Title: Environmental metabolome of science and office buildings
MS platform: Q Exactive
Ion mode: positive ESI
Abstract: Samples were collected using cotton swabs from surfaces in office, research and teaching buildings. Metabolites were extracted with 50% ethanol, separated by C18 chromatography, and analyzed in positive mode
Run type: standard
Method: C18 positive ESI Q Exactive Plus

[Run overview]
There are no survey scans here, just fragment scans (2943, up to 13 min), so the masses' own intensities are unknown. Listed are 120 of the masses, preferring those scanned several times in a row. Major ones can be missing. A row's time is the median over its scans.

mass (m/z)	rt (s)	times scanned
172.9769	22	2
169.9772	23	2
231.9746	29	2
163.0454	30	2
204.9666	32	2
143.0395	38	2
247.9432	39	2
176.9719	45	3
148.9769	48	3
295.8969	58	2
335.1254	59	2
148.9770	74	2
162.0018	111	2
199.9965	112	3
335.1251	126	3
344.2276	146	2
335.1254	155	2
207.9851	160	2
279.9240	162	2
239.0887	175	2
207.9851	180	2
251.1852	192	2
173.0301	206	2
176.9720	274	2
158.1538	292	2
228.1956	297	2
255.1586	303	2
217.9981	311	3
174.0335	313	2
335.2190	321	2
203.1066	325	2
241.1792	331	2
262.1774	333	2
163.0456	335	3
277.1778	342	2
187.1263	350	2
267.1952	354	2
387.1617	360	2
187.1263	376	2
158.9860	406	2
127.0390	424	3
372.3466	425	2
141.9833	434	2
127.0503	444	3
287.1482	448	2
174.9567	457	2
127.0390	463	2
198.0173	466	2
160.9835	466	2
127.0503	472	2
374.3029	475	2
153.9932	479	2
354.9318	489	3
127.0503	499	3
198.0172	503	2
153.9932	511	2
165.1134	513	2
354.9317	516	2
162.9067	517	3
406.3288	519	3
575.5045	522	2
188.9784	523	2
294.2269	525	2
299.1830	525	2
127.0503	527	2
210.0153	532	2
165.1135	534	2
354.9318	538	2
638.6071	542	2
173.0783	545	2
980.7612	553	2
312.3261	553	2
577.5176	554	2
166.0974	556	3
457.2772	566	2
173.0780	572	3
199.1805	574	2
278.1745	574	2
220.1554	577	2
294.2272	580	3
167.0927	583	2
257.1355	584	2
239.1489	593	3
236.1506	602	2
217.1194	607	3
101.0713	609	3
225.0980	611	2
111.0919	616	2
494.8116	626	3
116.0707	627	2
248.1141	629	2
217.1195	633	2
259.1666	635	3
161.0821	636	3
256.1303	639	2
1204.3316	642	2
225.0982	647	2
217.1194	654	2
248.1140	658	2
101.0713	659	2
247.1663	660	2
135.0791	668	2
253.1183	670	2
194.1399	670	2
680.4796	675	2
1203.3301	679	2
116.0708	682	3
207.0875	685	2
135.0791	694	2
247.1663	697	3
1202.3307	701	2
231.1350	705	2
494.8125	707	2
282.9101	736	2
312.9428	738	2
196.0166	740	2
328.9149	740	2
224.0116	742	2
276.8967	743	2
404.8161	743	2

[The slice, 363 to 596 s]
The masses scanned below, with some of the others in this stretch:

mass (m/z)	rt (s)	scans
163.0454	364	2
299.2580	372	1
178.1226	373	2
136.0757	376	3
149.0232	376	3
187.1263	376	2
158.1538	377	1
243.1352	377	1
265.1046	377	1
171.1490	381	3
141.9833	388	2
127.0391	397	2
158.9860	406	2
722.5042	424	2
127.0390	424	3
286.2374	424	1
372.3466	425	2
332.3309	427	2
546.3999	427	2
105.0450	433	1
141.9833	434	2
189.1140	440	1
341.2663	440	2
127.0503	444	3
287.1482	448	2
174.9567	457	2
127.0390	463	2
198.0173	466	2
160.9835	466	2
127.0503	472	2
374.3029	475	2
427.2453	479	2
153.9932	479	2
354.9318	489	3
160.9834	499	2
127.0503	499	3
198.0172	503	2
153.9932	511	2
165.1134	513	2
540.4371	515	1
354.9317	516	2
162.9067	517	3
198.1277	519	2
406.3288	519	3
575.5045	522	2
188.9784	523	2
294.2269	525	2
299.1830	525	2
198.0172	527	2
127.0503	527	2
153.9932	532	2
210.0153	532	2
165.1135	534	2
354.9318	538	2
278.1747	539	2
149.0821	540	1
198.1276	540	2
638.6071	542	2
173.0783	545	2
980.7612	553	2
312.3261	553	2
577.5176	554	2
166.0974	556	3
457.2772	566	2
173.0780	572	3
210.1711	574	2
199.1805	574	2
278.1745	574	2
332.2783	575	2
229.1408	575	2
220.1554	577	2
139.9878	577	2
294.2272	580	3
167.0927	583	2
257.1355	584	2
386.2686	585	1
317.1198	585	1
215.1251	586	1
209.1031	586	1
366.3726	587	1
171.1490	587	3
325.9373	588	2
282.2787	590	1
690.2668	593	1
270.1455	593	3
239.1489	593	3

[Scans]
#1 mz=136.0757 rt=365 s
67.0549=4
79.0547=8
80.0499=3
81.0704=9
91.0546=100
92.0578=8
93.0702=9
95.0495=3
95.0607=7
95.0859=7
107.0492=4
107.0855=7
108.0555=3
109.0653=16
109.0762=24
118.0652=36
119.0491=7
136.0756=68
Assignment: The ion is C8H10NO+.
Peak formulas, by exact mass:
  79.0547: C6H7+ (loss of C2H3NO)
  81.0704: C6H9+ (loss of C2HNO)
  91.0546: C7H7+ (loss of CH3NO)
  93.0702: C7H9+ (loss of HNCO)
  109.0653: C7H9O+ (loss of HCN)
  118.0652: C8H8N+ (loss of H2O)
  119.0491: C8H7O+ (loss of NH3)
  136.0756: C8H10NO+ precursor

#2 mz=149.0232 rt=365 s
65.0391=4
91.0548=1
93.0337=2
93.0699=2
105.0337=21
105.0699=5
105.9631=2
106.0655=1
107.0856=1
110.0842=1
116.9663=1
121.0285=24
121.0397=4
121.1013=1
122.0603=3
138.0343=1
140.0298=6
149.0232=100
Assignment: The ion is C8H5O3+.
Peak formulas, by exact mass:
  65.0391: C5H5+ (loss of C3O3)
  93.0337: C6H5O+ (loss of C2O2)
  105.0337: C7H5O+ (loss of CO2)
  121.0285: C7H5O2+ (loss of CO)
  149.0232: C8H5O3+ precursor

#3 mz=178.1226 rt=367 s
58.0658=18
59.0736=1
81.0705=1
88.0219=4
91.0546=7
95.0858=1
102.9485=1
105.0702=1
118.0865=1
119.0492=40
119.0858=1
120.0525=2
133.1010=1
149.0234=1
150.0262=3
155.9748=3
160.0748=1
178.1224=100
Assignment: The ion is C11H16NO+.
Peak formulas, by exact mass:
  58.0658: C3H8N+ (loss of C8H8O)
  91.0546: C7H7+ (loss of C4H9NO)
  119.0492: C8H7O+ (loss of C3H9N)
  178.1224: C11H16NO+ precursor
Structure candidates for C11H16NO [M]+, most likely first:
  (3-formylphenyl)methyl-trimethylazanium, C[N+](C)(C)Cc1cccc(C=O)c1: 0.34
  (2-formylphenyl)methyl-trimethylazanium, C[N+](C)(C)Cc1ccccc1C=O: 0.27
  trimethyl(phenacyl)azanium, C[N+](C)(C)CC(=O)c1ccccc1: 0.16
  (4-formylphenyl)methyl-trimethylazanium, C[N+](C)(C)Cc1ccc(C=O)cc1: 0.04
  not listed: 0.19

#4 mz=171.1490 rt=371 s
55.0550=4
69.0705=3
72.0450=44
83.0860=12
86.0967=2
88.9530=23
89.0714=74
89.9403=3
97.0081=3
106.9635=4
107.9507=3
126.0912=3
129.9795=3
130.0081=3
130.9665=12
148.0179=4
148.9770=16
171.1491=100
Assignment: The ion is C9H19N2O+.
Peak formulas, by exact mass:
  55.0550: C4H7+ (loss of C5H12N2O)
  72.0450: C3H6NO+ (loss of C6H13N)
  83.0860: C6H11+ (loss of C3H8N2O)
  89.0714: C3H9N2O+ (loss of C6H10)
  126.0912: C7H12NO+ (loss of C2H7N)
  171.1491: C9H19N2O+ precursor
Structure candidates for C9H18N2O [M+H]+, most likely first:
  3-Cyclohexyl-1,1-dimethylurea, CN(C)C(=O)NC1CCCCC1: 0.38
  not listed: 0.62

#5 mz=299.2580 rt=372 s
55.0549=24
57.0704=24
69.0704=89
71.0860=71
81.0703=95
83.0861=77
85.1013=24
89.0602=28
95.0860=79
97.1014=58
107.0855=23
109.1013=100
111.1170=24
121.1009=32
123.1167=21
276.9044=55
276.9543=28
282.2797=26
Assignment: The ion is C18H35O3+.
Peak formulas, by exact mass:
  55.0549: C4H7+
  57.0704: C4H9+
  69.0704: C5H9+
  71.0860: C5H11+
  81.0703: C6H9+
  83.0861: C6H11+
  85.1013: C6H13+
  95.0860: C7H11+
  97.1014: C7H13+
  107.0855: C8H11+
  109.1013: C8H13+ (loss of C10H22O3)
  111.1170: C8H15+ (loss of C10H20O3)
  121.1009: C9H13+
  123.1167: C9H15+ (loss of C9H20O3)

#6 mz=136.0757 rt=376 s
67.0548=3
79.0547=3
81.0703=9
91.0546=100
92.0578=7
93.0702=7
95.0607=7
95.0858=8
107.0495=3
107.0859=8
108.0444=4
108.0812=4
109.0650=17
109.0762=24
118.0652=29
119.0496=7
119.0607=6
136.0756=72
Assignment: The ion is C8H10NO+.
Peak formulas, by exact mass:
  81.0703: C6H9+ (loss of C2HNO)
  91.0546: C7H7+ (loss of CH3NO)
  93.0702: C7H9+ (loss of HNCO)
  108.0444: C6H6NO+ (loss of C2H4)
  109.0650: C7H9O+ (loss of HCN)
  118.0652: C8H8N+ (loss of H2O)
  119.0496: C8H7O+ (loss of NH3)
  136.0756: C8H10NO+ precursor

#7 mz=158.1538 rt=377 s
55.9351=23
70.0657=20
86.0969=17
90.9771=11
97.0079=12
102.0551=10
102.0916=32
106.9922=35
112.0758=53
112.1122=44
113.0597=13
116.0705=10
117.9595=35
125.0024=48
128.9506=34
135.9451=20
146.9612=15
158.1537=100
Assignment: Likely formula C9H19NO ([M+H]+, ion C9H20NO+). Some main peaks are unassigned, so the spectrum may be mixed.

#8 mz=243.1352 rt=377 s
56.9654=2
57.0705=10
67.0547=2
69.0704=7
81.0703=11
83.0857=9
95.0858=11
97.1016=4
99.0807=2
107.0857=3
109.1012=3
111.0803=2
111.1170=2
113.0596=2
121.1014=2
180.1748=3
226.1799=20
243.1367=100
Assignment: Tentative composition C14H20NaO2+. This ion alone may not settle the call.
Peak formulas, by exact mass:
  57.0705: C4H9+ (loss of C10H11NaO2)
  67.0547: C5H7+ (loss of C9H13NaO2)
  69.0704: C5H9+ (loss of C9H11NaO2)
  81.0703: C6H9+ (loss of C8H11NaO2)
  83.0857: C6H11+ (loss of C8H9NaO2)
  95.0858: C7H11+ (loss of C7H9NaO2)
  97.1016: C7H13+ (loss of C7H7NaO2)
  99.0807: C6H11O+ (loss of C8H9NaO)
  107.0857: C8H11+ (loss of C6H9NaO2)
  109.1012: C8H13+ (loss of C6H7NaO2)
  111.0803: C7H11O+ (loss of C7H9NaO)
  111.1170: C8H15+ (loss of C6H5NaO2)
  113.0596: C6H9O2+ (loss of C8H11Na)
  121.1014: C9H13+ (loss of C5H7NaO2)
  243.1367: C14H20NaO2+ precursor

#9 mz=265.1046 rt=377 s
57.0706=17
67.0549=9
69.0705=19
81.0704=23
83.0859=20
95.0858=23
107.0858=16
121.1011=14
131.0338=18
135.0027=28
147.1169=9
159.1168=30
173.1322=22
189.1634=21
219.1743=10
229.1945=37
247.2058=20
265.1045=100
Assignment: Likely formula C12H18O5 ([M+Na]+, ion C12H18NaO5+).
Peak formulas, by exact mass:
  57.0706: C4H9+
  67.0549: C5H7+ (loss of C7H11NaO5)
  69.0705: C5H9+ (loss of C7H9NaO5)
  81.0704: C6H9+ (loss of C6H9NaO5)
  83.0859: C6H11+ (loss of C6H7NaO5)
  95.0858: C7H11+ (loss of C5H7NaO5)
  107.0858: C8H11+ (loss of C4H7NaO5)
  121.1011: C9H13+ (loss of C3H5NaO5)
  131.0338: C5H7O4+ (loss of C7H11NaO)
  147.1169: C11H15+ (loss of CH3NaO5)
  265.1045: C12H18NaO5+ precursor

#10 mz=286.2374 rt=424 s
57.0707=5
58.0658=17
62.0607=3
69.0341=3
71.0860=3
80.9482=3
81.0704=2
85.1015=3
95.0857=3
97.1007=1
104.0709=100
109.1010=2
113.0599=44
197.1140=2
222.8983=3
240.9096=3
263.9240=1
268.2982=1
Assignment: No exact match. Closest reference: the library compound, CCCCCCCCCCCC(=O)NC(CO)C(=O)O ([M+H]+ 288.2169), shifted by -1.9793 (+CH2 -O). So [M+H]+ of C16H31NO3. The link is tentative.
Peak formulas, by exact mass:
  57.0707: C4H9+
  58.0658: C3H8N+
  71.0860: C5H11+
  81.0704: C6H9+
  85.1015: C6H13+
  95.0857: C7H11+ (loss of C9H21NO3)
  97.1007: C7H13+ (loss of C9H19NO3)
  104.0709: C4H10NO2+ (loss of C12H22O)
  109.1010: C8H13+ (loss of C8H19NO3)
  113.0599: C6H9O2+ (loss of C10H23NO)

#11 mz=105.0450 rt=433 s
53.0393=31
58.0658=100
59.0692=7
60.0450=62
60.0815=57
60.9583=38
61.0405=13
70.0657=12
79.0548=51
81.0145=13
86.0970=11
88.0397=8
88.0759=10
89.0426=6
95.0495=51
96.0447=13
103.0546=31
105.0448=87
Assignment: Unknown.

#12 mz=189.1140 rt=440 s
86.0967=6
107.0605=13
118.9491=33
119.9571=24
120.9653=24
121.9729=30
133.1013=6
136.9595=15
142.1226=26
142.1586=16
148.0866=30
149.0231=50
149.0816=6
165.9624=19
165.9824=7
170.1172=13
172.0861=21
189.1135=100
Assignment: Tentative composition C10H13N4+. This scan alone may not settle the call. Some main peaks are unassigned, so the spectrum may be mixed.

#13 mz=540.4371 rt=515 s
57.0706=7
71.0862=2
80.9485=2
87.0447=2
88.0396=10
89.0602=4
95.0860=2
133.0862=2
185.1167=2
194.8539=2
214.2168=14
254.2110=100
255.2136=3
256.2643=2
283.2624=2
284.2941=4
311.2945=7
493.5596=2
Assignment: Candidate ion formulas, none certain: C30H58N3O5+ 0.40. Small ions: 88.0396 C3H6NO2+, 57.0706 C4H9+.

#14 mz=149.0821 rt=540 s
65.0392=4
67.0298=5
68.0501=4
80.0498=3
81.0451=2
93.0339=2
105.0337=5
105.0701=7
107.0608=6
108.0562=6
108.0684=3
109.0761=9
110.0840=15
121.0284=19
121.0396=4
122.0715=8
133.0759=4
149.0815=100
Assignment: Likely formula C7H8N4 ([M+H]+, ion C7H9N4+).

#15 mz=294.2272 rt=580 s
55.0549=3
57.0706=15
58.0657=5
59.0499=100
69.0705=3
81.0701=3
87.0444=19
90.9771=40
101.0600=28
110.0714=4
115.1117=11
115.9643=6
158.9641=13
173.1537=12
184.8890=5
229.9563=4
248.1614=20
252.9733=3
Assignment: Tentative composition C14H32NO5+.
Peak formulas, by exact mass:
  57.0706: C4H9+
  59.0499: C3H7O+
  87.0444: C4H7O2+
  101.0600: C5H9O2+
  115.1117: C7H15O+ (loss of C7H17NO4)
  173.1537: C10H21O2+ (loss of C4H11NO3)

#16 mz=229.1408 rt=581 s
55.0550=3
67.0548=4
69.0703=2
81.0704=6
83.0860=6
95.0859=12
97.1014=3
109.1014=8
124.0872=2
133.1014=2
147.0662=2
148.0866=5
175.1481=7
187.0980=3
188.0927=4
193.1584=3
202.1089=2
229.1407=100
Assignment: Small ions: 148.0866 C8H10N3+, 124.0872 C6H10N3+.

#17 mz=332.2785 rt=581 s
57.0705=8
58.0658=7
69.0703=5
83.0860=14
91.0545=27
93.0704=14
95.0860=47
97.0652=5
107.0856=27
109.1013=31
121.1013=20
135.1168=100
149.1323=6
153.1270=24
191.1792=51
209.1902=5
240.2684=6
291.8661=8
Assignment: Likely formula C18H34O4 ([M+NH4]+, ion C18H38NO4+).
Peak formulas, by exact mass:
  57.0705: C4H9+
  69.0703: C5H9+
  83.0860: C6H11+
  91.0545: C7H7+
  93.0704: C7H9+
  95.0860: C7H11+
  97.0652: C6H9O+
  107.0856: C8H11+
  109.1013: C8H13+
  121.1013: C9H13+
  135.1168: C10H15+
  149.1323: C11H17+
  153.1270: C10H17O+
  240.2684: C16H34N+ (loss of C2H4O4)
Structure candidates for C18H34O4 [M+NH4]+, most likely first:
  CC(C)CC(C)(C#CC(C)(CC(C)C)OCCO)OCCO: 0.18
  not listed: 0.82

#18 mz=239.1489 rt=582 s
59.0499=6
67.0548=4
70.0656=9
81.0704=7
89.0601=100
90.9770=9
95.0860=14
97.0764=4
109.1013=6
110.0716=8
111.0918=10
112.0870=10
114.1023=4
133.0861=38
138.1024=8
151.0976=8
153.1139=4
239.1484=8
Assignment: Tentatively pentaethylene glycol, OCCOCCOCCOCCOCCO or a related isomer (C10H22O6, [M+H]+).
Peak formulas, by exact mass:
  59.0499: C3H7O+ (loss of C7H16O5)
  81.0704: C6H9+
  89.0601: C4H9O2+ (loss of C6H14O4)
  95.0860: C7H11+
  109.1013: C8H13+
  133.0861: C6H13O3+ (loss of C4H10O3)
  151.0976: C6H15O4+ (loss of C4H8O2)
  239.1484: C10H23O6+ precursor
Structure candidates for C10H22O6 [M+H]+, most likely first:
  pentaethylene glycol, OCCOCCOCCOCCOCCO: 0.43
  not listed: 0.57

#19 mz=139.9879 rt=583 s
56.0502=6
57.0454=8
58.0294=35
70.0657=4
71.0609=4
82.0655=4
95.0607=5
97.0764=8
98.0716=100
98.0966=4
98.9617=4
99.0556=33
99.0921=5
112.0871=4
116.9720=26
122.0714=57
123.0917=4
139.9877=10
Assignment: No annotation.

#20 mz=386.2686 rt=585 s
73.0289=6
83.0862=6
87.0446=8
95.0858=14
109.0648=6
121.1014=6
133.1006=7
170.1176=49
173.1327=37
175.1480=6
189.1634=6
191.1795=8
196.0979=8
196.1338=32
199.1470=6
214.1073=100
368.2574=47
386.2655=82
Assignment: Small ions: 173.1327 C13H17+, 170.1176 C9H16NO2+, 121.1014 C9H13+, 109.0648 C7H9O+, 95.0858 C7H11+, 87.0446 C4H7O2+, 83.0862 C6H11+, 73.0289 C3H5O2+.

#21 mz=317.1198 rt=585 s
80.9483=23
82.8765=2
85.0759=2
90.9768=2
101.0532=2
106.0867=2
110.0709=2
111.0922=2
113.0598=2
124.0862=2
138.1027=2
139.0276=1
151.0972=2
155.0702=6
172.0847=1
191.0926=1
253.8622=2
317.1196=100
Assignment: Small ions: 155.0702 C8H11O3+, 138.1027 C7H12N3+, 113.0598 C6H9O2+, 111.0922 C6H11N2+, 110.0709 C5H8N3+, 106.0867 C4H12NO2+, 85.0759 C4H9N2+.

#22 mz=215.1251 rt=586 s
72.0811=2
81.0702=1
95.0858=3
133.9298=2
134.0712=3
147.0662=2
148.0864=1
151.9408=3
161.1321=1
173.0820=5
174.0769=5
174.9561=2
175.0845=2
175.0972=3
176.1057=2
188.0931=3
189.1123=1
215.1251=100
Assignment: Small ions: 134.0712 C7H8N3+, 72.0811 C4H10N+.

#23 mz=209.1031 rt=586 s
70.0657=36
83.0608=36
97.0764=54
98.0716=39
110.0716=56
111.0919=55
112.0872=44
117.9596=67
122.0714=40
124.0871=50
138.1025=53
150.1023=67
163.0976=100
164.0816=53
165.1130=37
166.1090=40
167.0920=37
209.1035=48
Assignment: Tentative composition C9H13N4O2+.
Peak formulas, by exact mass:
  70.0657: C4H8N+ (loss of C5H5N3O2)
  83.0608: C4H7N2+ (loss of C5H6N2O2)
  97.0764: C5H9N2+ (loss of C4H4N2O2)
  98.0716: C4H8N3+ (loss of C5H5NO2)
  110.0716: C5H8N3+ (loss of C4H5NO2)
  111.0919: C6H11N2+ (loss of C3H2N2O2)
  112.0872: C5H10N3+ (loss of C4H3NO2)
  122.0714: C6H8N3+ (loss of C3H5NO2)
  124.0871: C6H10N3+ (loss of C3H3NO2)
  138.1025: C7H12N3+ (loss of C2HNO2)
  150.1023: C8H12N3+ (loss of CHNO2)
  163.0976: C8H11N4+ (loss of CH2O2)
  164.0816: C8H10N3O+ (loss of CH3NO)
  165.1130: C8H13N4+ (loss of CO2)
  167.0920: C7H11N4O+ (loss of C2H2O)
  209.1035: C9H13N4O2+ precursor

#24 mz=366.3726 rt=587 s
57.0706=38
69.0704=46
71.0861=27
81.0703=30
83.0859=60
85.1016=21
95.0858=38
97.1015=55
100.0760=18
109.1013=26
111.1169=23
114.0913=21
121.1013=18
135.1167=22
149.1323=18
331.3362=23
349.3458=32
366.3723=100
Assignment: Likely formula C24H47NO ([M+H]+, ion C24H48NO+).
Peak formulas, by exact mass:
  57.0706: C4H9+
  69.0704: C5H9+
  71.0861: C5H11+
  81.0703: C6H9+
  83.0859: C6H11+
  85.1016: C6H13+
  95.0858: C7H11+
  97.1015: C7H13+
  100.0760: C5H10NO+
  109.1013: C8H13+
  111.1169: C8H15+
  114.0913: C6H12NO+
  121.1013: C9H13+
  135.1167: C10H15+
  149.1323: C11H17+
  331.3362: C24H43+ (loss of H2O + NH3)
  349.3458: C24H45O+ (loss of NH3)
  366.3723: C24H48NO+ precursor

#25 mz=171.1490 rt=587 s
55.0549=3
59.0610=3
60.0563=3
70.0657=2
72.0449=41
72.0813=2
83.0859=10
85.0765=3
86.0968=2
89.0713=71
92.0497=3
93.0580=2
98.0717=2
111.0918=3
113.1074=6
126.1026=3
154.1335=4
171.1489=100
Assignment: Tentatively 3-Cyclohexyl-1,1-dimethylurea, CN(C)C(=O)NC1CCCCC1 (C9H18N2O, [M+H]+).
Peak formulas, by exact mass:
  55.0549: C4H7+ (loss of C5H12N2O)
  59.0610: C2H7N2+ (loss of C7H12O)
  72.0449: C3H6NO+ (loss of C6H13N)
  83.0859: C6H11+ (loss of C3H8N2O)
  89.0713: C3H9N2O+ (loss of C6H10)
  111.0918: C6H11N2+ (loss of C3H8O)
  113.1074: C6H13N2+ (loss of C3H6O)
  171.1489: C9H19N2O+ precursor
Structure candidates for C9H18N2O [M+H]+, most likely first:
  3-Cyclohexyl-1,1-dimethylurea, CN(C)C(=O)NC1CCCCC1: 0.66
  not listed: 0.34

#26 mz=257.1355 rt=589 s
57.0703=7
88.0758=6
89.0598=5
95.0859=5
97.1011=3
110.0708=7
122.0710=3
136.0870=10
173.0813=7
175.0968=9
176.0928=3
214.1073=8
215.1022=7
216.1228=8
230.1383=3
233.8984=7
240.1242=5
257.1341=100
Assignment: Small ions: 136.0870 C7H10N3+, 122.0710 C6H8N3+, 110.0708 C5H8N3+, 97.1011 C7H13+, 95.0859 C7H11+, 89.0598 C4H9O2+, 88.0758 C4H10NO+, 57.0703 C4H9+.

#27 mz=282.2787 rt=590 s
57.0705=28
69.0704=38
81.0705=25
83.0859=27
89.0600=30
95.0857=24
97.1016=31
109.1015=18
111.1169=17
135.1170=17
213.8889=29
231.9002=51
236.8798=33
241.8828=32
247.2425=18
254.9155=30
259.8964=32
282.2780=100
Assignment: The ion is C18H36NO+. Class: Fatty Acyls.
Peak formulas, by exact mass:
  57.0705: C4H9+
  69.0704: C5H9+
  81.0705: C6H9+
  83.0859: C6H11+ (loss of C12H25NO)
  95.0857: C7H11+ (loss of C11H25NO)
  97.1016: C7H13+ (loss of C11H23NO)
  109.1015: C8H13+ (loss of C10H23NO)
  111.1169: C8H15+ (loss of C10H21NO)
  135.1170: C10H15+
  247.2425: C18H31+ (loss of H2O + NH3)
  282.2780: C18H36NO+ precursor

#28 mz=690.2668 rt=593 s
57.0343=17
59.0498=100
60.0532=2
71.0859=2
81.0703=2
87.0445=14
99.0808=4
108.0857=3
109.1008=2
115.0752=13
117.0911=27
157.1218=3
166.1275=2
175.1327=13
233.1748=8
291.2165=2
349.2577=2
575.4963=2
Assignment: Small ions: 117.0911 C6H13O2+, 115.0752 C6H11O2+, 87.0445 C4H7O2+, 59.0498 C3H7O+.

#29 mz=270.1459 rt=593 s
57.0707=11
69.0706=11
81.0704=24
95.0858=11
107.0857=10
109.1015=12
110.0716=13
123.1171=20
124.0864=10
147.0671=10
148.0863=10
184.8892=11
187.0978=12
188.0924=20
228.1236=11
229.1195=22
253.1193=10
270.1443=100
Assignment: Tentative composition C12H20N3O4+. This spectrum alone may not be enough to confirm it.
Peak formulas, by exact mass:
  57.0707: C4H9+
  69.0706: C5H9+
  81.0704: C6H9+ (loss of C6H11N3O4)
  95.0858: C7H11+ (loss of C5H9N3O4)
  107.0857: C8H11+ (loss of C4H9N3O4)
  109.1015: C8H13+ (loss of C4H7N3O4)
  110.0716: C5H8N3+ (loss of C7H12O4)
  123.1171: C9H15+ (loss of C3H5N3O4)
  124.0864: C6H10N3+ (loss of C6H10O4)
  147.0671: C9H9NO+•
  148.0863: C8H10N3+ (loss of C4H10O4)
  188.0924: C8H14NO4+ (loss of C4H6N2)
  228.1236: C11H18NO4+ (loss of CH2N2)
  229.1195: C10H17N2O4+ (loss of C2H3N)
  253.1193: C12H17N2O4+ (loss of NH3)
  270.1443: C12H20N3O4+ precursor

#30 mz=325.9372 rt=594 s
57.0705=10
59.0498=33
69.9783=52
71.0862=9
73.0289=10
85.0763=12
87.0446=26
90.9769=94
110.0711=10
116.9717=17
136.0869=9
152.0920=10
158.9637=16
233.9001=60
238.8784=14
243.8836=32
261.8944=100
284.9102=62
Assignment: Likely inorganic or metal-containing ion.

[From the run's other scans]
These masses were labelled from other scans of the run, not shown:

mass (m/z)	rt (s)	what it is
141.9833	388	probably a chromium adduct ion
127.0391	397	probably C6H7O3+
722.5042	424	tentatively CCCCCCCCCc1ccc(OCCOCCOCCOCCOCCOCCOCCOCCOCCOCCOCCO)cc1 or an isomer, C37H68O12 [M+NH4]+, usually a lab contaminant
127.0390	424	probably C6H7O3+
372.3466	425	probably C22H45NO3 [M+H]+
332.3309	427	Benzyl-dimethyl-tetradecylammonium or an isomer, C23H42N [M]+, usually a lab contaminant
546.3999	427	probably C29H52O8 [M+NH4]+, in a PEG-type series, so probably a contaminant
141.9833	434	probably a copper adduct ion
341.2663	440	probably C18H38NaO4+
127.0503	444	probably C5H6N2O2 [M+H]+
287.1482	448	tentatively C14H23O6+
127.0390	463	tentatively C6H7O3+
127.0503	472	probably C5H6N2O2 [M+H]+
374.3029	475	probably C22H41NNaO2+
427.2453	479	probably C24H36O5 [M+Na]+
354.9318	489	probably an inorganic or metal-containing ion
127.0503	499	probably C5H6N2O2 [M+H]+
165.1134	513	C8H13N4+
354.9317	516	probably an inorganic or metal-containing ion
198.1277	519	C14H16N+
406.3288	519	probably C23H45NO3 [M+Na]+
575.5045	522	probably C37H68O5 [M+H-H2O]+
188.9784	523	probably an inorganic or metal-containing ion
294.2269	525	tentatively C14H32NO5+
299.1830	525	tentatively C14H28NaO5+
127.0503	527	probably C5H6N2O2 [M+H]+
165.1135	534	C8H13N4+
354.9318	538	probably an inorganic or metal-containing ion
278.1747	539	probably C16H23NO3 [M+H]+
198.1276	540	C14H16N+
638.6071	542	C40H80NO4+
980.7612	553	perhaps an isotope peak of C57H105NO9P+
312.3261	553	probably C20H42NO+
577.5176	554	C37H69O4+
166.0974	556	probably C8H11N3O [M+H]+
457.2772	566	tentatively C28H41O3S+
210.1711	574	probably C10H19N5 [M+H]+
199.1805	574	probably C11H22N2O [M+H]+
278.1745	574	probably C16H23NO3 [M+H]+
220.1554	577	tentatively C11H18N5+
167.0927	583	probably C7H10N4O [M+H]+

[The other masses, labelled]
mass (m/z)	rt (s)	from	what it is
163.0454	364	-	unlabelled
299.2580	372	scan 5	C18H35O3+
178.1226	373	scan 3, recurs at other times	C11H16NO+ (perhaps background, or a peak's tail)
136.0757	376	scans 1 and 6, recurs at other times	C8H10NO+ (perhaps background, or a peak's tail)
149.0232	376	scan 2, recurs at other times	C8H5O3+ (perhaps background, or a peak's tail)
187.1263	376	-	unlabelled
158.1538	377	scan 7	probably C9H19NO [M+H]+ (the spectrum may be mixed)
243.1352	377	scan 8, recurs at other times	tentatively C14H20NaO2+ (perhaps background, or a peak's tail)
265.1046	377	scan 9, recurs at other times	probably C12H18O5 [M+Na]+ (perhaps background, or a peak's tail)
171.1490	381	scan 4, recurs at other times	C9H19N2O+ (perhaps background, or a peak's tail)
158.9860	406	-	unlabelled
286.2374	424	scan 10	probably C16H31NO3 [M+H]+
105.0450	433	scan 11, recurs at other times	unlabelled (perhaps background, or a peak's tail)
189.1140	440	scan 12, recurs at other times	tentatively C10H13N4+ (the spectrum may be mixed) (perhaps background, or a peak's tail)
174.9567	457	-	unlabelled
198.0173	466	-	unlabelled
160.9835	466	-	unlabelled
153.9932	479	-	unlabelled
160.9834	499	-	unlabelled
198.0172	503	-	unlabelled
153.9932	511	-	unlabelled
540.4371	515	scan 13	unlabelled
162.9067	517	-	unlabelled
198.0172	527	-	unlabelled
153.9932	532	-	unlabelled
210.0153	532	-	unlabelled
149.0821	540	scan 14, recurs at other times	probably C7H8N4 [M+H]+ (perhaps background, or a peak's tail)
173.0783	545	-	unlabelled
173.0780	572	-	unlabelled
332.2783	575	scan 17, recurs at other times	probably C18H34O4 [M+NH4]+ (perhaps background, or a peak's tail)
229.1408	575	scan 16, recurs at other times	unlabelled (perhaps background, or a peak's tail)
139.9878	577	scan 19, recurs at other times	unlabelled (perhaps background, or a peak's tail)
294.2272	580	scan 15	tentatively C14H32NO5+
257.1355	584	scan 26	unlabelled
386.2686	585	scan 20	unlabelled
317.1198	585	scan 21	unlabelled
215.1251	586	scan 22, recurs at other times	unlabelled (perhaps background, or a peak's tail)
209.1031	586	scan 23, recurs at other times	tentatively C9H13N4O2+ (perhaps background, or a peak's tail)
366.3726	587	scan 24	probably C24H47NO [M+H]+
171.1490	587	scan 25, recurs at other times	tentatively 3-Cyclohexyl-1,1-dimethylurea, C9H18N2O [M+H]+ (perhaps background, or a peak's tail)
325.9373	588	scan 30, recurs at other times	probably an inorganic or metal-containing ion (perhaps background, or a peak's tail)
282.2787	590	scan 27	C18H36NO+
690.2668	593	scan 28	unlabelled
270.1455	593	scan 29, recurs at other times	tentatively C12H20N3O4+ (perhaps background, or a peak's tail)
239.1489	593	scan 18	tentatively pentaethylene glycol or an isomer, C10H22O6 [M+H]+, usually a lab contaminant